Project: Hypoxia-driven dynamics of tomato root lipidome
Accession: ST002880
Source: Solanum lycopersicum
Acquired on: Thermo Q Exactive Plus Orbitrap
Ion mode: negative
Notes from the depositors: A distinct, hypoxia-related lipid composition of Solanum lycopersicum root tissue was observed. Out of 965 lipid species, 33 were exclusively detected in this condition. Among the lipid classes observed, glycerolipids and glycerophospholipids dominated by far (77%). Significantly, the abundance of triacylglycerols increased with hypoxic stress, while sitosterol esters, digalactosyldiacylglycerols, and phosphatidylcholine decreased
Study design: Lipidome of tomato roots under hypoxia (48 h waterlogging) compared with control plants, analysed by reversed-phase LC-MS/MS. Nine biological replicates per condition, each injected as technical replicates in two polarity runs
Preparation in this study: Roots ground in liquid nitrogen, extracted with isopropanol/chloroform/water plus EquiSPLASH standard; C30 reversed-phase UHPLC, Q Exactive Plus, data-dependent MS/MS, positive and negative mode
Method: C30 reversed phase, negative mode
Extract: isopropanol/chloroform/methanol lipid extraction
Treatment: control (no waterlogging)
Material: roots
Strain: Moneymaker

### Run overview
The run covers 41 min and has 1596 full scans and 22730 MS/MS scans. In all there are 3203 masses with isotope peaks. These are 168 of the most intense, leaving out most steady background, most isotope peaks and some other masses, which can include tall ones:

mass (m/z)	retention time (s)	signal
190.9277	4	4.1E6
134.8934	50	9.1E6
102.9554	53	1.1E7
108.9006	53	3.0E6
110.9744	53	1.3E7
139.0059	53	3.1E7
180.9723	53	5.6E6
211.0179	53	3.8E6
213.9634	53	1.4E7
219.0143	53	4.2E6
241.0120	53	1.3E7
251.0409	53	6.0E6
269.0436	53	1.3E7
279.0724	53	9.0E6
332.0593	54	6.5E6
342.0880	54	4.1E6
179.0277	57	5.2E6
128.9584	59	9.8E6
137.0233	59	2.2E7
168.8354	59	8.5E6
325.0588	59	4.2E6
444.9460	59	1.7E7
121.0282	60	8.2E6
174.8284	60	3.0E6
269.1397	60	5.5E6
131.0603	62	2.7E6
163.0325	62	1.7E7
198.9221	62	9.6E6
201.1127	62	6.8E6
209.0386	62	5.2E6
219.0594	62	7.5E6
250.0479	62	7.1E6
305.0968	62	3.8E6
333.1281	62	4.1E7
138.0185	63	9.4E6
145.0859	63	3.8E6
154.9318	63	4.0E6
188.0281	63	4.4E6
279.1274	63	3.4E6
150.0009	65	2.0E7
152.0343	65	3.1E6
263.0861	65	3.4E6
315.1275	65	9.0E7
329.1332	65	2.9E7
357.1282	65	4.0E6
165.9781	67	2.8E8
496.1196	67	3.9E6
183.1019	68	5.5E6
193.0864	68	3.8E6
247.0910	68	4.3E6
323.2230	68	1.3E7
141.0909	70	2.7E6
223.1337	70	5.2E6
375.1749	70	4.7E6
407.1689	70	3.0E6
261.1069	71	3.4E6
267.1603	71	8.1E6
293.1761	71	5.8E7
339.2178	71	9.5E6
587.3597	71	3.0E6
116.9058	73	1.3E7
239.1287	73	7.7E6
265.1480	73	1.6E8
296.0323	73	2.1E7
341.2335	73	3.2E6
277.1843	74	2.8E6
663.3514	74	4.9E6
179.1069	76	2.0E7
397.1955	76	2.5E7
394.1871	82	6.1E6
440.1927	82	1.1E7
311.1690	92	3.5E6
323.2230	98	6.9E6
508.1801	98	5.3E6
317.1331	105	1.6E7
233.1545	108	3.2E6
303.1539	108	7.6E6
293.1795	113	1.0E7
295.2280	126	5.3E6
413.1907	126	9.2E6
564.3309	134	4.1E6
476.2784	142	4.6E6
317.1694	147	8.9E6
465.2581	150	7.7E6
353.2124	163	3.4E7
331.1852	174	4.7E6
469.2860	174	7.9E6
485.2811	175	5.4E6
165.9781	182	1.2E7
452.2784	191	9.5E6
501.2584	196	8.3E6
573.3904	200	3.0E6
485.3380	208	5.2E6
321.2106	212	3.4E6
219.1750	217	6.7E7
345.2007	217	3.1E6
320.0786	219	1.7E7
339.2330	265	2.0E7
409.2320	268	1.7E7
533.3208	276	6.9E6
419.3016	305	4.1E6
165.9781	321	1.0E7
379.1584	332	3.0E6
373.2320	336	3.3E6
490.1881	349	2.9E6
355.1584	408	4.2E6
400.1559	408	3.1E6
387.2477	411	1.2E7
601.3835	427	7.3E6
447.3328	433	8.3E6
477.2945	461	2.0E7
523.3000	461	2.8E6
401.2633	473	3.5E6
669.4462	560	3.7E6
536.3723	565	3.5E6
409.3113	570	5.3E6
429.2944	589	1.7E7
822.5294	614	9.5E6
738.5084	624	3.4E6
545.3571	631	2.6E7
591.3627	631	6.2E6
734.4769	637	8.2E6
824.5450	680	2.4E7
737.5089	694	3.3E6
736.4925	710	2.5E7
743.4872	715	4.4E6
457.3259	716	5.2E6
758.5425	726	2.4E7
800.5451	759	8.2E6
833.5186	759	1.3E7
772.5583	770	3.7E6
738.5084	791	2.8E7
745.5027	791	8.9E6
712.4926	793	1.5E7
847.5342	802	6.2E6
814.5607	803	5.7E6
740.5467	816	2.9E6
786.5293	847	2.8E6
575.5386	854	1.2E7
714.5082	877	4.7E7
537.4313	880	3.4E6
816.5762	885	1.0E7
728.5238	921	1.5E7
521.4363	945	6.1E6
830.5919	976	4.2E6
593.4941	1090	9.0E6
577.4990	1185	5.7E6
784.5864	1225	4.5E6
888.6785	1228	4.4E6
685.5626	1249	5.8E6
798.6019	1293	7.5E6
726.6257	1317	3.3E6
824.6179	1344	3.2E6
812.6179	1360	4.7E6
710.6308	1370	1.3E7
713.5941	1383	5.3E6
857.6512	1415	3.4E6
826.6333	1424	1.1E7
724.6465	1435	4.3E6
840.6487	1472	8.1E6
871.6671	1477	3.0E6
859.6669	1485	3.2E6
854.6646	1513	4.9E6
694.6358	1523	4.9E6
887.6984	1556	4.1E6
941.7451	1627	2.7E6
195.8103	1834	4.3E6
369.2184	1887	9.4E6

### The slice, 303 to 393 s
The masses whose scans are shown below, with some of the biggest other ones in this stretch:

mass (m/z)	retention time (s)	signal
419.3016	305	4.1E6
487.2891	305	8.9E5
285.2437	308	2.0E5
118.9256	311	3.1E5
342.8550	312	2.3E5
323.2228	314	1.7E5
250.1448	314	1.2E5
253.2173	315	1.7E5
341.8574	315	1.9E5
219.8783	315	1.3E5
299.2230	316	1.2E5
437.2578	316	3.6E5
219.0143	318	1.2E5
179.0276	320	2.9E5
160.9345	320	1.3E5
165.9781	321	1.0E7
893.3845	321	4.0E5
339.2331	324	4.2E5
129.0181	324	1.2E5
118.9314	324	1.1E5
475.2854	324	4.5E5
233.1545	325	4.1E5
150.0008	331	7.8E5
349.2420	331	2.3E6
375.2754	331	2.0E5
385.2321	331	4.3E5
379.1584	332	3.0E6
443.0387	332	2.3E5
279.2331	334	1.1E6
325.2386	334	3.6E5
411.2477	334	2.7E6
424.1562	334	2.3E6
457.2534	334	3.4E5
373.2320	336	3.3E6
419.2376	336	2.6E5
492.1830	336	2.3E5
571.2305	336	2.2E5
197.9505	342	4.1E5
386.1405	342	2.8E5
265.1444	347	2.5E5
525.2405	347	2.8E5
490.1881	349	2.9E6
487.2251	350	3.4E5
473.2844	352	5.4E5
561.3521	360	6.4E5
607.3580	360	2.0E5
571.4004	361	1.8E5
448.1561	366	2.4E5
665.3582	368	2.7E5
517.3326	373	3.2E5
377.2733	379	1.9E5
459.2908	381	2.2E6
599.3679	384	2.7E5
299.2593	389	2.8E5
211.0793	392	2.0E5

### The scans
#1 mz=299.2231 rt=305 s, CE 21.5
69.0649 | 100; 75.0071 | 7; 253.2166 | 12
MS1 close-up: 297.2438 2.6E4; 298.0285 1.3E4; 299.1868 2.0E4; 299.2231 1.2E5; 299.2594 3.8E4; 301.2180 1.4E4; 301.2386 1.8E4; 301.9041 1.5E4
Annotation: Ion formula probably C17H31O4-.

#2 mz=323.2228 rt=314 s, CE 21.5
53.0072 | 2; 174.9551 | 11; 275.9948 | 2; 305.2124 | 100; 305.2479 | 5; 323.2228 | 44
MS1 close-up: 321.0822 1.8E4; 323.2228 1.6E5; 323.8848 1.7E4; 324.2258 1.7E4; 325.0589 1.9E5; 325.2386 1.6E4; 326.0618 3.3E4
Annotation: Composition C19H31O4-; not identified further. Estimated probability 0.98.
Peaks: 305.2124 = C19H29O3- (H2O lost); 323.2228 = precursor

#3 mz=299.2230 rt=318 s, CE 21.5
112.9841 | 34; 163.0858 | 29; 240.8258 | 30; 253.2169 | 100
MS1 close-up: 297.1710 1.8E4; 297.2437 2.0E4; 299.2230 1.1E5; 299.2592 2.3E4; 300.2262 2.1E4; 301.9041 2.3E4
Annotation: Composition C17H31O4-; not identified further. Estimated probability 1.00.
Peaks: 253.2169 = C16H29O2- (CH2O2 lost)

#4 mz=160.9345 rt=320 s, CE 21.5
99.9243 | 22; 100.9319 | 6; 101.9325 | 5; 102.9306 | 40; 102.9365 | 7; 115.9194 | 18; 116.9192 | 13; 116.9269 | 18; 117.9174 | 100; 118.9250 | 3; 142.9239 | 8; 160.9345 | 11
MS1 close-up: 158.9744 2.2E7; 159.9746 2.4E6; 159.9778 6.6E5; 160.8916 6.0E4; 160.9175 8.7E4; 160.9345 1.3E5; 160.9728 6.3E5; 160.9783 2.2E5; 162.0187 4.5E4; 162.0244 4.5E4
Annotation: Reads as inorganic or metal-containing ion. Estimated probability 0.80. The spectrum may be mixed.

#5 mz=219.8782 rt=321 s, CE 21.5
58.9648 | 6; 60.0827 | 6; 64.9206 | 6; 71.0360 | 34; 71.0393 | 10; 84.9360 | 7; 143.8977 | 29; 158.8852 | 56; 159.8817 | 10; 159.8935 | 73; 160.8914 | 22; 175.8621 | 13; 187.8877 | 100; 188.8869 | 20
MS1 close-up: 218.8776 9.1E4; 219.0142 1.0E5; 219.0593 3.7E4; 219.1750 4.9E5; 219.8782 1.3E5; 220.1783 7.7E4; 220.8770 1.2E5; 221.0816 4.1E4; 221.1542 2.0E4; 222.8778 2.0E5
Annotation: Reads as inorganic or metal-containing ion. Estimated probability 0.80. The spectrum may be mixed.

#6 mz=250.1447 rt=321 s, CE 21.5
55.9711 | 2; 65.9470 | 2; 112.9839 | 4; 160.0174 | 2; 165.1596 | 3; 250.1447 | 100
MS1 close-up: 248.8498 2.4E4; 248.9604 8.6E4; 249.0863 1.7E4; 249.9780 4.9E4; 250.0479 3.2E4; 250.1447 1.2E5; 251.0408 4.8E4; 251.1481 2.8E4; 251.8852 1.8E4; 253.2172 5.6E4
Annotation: Reads as inorganic or metal-containing ion. A better scan would help confirm this. Estimated probability 0.78.

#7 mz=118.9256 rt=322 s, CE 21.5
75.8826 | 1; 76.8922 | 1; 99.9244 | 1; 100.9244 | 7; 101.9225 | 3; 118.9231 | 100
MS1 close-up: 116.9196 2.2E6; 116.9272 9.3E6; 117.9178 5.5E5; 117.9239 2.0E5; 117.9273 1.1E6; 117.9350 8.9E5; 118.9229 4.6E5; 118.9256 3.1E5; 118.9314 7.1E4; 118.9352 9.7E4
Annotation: Reads as inorganic or metal-containing ion. Estimated probability 0.80. The spectrum may be mixed.

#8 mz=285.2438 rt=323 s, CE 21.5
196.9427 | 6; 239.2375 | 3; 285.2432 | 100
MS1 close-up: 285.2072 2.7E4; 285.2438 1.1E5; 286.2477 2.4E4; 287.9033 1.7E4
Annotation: Composition C17H33O3-; not identified further. A better scan would help confirm this.

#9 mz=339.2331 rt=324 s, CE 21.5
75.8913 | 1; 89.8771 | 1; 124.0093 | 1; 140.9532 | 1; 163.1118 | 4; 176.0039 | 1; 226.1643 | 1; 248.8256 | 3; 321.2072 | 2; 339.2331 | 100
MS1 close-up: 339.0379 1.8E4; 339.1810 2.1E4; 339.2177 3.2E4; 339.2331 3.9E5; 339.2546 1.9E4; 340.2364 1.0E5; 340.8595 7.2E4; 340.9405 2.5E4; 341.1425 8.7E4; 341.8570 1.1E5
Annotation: [M-H]- of C23H32O2; best candidate, uncertain: 2,2`-Methylenebis(6-tert-butyl-p-cresol), Cc1cc(Cc2cc(C)cc(C(C)(C)C)c2O)c(O)c(C(C)(C)C)c1.

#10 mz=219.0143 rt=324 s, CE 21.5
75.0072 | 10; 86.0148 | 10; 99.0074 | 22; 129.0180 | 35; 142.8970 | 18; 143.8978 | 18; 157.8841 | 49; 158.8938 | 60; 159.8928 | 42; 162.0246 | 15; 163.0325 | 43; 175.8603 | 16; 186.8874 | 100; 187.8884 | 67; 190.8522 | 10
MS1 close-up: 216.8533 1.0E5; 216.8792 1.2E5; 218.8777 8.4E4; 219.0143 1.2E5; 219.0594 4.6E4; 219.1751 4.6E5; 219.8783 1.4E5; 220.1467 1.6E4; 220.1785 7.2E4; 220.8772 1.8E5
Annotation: Reads as inorganic or metal-containing ion. Estimated probability 0.80. The spectrum may be mixed.

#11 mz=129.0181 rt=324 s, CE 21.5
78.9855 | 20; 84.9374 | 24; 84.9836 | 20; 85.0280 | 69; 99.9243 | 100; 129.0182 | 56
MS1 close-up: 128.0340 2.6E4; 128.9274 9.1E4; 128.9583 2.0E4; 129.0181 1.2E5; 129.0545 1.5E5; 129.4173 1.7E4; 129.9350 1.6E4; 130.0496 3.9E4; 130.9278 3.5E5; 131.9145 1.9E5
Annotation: Reads as inorganic or metal-containing ion. Estimated probability 0.80. The spectrum may be mixed.

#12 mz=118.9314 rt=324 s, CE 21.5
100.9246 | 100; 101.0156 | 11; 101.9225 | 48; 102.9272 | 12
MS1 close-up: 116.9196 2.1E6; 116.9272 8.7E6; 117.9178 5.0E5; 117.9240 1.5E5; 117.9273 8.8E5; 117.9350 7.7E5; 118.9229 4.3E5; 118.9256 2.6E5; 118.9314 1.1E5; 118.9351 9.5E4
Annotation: Reads as inorganic or metal-containing ion. A better scan would help confirm this. Estimated probability 0.78. The spectrum may be mixed.

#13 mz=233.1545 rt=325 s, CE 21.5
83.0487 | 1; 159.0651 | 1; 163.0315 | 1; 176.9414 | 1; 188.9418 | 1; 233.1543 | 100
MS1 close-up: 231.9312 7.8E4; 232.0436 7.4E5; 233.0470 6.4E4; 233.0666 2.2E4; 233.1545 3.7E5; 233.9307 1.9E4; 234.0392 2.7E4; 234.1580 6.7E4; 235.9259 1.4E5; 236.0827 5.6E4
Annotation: Ion formula probably C15H21O2-. This ion alone may not settle the call.

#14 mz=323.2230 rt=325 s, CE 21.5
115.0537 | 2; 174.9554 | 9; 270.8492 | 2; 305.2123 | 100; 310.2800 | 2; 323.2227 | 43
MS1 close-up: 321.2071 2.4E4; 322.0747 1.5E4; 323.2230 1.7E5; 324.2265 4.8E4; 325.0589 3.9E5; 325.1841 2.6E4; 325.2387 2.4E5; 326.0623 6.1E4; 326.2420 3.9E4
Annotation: Composition C19H31O4-; not identified further. Estimated probability 0.97.
Peaks: 305.2123 = C19H29O3- (H2O lost); 323.2227 = precursor

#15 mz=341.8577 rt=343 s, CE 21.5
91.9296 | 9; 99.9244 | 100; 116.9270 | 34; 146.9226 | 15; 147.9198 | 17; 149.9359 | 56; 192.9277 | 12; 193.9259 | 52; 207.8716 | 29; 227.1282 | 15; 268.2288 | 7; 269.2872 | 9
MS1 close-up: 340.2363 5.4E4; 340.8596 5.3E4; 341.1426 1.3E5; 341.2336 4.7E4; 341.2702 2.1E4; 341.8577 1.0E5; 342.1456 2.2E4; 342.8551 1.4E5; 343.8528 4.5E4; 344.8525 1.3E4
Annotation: Reads as inorganic or metal-containing ion. Estimated probability 0.80. The spectrum may be mixed.

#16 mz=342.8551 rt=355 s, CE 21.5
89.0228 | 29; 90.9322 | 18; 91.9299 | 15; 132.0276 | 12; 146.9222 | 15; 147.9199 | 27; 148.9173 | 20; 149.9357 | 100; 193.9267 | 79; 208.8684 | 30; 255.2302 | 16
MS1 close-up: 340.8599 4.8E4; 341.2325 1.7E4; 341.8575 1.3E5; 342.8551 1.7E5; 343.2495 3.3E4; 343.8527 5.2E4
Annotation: Reads as inorganic or metal-containing ion. Estimated probability 0.80.

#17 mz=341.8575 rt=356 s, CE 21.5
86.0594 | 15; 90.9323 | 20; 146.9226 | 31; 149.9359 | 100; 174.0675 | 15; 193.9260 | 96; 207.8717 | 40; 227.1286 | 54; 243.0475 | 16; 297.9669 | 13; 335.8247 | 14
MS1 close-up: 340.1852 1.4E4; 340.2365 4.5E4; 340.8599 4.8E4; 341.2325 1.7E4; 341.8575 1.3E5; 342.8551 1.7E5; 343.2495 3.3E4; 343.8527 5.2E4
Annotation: Reads as inorganic or metal-containing ion. Estimated probability 0.80.

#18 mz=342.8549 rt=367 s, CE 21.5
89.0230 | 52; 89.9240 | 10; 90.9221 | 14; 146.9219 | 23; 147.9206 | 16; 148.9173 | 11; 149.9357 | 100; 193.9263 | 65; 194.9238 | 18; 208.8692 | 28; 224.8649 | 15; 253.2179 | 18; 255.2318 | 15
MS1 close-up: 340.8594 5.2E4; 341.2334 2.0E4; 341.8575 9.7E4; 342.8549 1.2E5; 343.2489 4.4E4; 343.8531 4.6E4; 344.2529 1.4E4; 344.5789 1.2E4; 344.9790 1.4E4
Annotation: Reads as inorganic or metal-containing ion. Estimated probability 0.80.

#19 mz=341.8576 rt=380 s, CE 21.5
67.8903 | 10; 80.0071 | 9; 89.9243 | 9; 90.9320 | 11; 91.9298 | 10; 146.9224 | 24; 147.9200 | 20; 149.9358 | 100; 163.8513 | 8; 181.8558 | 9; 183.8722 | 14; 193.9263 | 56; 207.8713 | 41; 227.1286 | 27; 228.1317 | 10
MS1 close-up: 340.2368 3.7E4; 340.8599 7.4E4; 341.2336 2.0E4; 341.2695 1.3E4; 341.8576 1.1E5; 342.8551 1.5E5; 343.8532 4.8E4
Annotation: Reads as inorganic or metal-containing ion. Estimated probability 0.80.

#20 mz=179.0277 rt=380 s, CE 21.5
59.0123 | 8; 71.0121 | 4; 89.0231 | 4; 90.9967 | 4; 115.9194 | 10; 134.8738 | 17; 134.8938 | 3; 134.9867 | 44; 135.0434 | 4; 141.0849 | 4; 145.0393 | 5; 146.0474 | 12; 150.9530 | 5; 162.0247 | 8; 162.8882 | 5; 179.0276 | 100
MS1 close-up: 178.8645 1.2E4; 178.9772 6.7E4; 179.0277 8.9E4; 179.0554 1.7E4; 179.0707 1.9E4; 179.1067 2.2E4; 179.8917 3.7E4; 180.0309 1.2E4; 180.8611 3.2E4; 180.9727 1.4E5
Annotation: Formula: undetermined. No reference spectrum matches. The spectrum may be mixed.

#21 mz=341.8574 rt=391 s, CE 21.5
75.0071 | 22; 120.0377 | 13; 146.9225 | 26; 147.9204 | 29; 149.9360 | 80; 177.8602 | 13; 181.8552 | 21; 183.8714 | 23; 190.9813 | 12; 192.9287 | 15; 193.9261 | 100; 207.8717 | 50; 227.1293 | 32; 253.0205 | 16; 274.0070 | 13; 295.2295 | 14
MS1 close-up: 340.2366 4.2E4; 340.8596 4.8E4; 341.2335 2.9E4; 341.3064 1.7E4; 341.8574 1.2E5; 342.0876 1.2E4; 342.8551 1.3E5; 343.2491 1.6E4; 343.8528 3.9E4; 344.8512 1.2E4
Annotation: Reads as inorganic or metal-containing ion. Estimated probability 0.65.

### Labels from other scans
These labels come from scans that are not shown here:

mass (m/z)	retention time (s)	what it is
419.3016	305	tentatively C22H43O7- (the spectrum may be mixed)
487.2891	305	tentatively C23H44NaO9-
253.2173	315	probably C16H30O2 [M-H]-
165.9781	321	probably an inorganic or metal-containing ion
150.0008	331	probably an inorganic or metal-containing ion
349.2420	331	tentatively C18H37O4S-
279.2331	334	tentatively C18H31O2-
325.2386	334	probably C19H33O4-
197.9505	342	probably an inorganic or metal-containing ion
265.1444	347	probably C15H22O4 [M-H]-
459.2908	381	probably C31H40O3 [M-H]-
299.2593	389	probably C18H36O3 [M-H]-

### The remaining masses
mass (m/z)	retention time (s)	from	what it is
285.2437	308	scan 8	probably C17H33O3-
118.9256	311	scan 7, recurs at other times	probably an inorganic or metal-containing ion (perhaps background, or a peak's tail)
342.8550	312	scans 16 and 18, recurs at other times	probably an inorganic or metal-containing ion (perhaps background, or a peak's tail)
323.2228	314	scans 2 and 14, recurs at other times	C19H31O4- (perhaps background, or a peak's tail)
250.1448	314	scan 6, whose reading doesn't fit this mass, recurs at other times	no label (perhaps background, or a peak's tail)
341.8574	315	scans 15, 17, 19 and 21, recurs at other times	probably an inorganic or metal-containing ion (perhaps background, or a peak's tail)
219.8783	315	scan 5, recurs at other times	probably an inorganic or metal-containing ion (perhaps background, or a peak's tail)
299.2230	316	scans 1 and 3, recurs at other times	tentatively C17H31O4- (perhaps background, or a peak's tail)
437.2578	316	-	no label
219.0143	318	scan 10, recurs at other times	probably an inorganic or metal-containing ion (perhaps background, or a peak's tail)
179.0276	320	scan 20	no label
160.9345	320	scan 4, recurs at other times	probably an inorganic or metal-containing ion (perhaps background, or a peak's tail)
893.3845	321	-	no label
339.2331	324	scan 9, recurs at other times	tentatively 2,2`-Methylenebis(6-tert-butyl-p-cresol), C23H32O2 [M-H]-, usually a lab contaminant (perhaps background, or a peak's tail)
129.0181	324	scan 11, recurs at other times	probably an inorganic or metal-containing ion (perhaps background, or a peak's tail)
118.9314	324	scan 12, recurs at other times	probably an inorganic or metal-containing ion (perhaps background, or a peak's tail)
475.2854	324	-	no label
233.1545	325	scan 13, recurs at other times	tentatively C15H21O2- (perhaps background, or a peak's tail)
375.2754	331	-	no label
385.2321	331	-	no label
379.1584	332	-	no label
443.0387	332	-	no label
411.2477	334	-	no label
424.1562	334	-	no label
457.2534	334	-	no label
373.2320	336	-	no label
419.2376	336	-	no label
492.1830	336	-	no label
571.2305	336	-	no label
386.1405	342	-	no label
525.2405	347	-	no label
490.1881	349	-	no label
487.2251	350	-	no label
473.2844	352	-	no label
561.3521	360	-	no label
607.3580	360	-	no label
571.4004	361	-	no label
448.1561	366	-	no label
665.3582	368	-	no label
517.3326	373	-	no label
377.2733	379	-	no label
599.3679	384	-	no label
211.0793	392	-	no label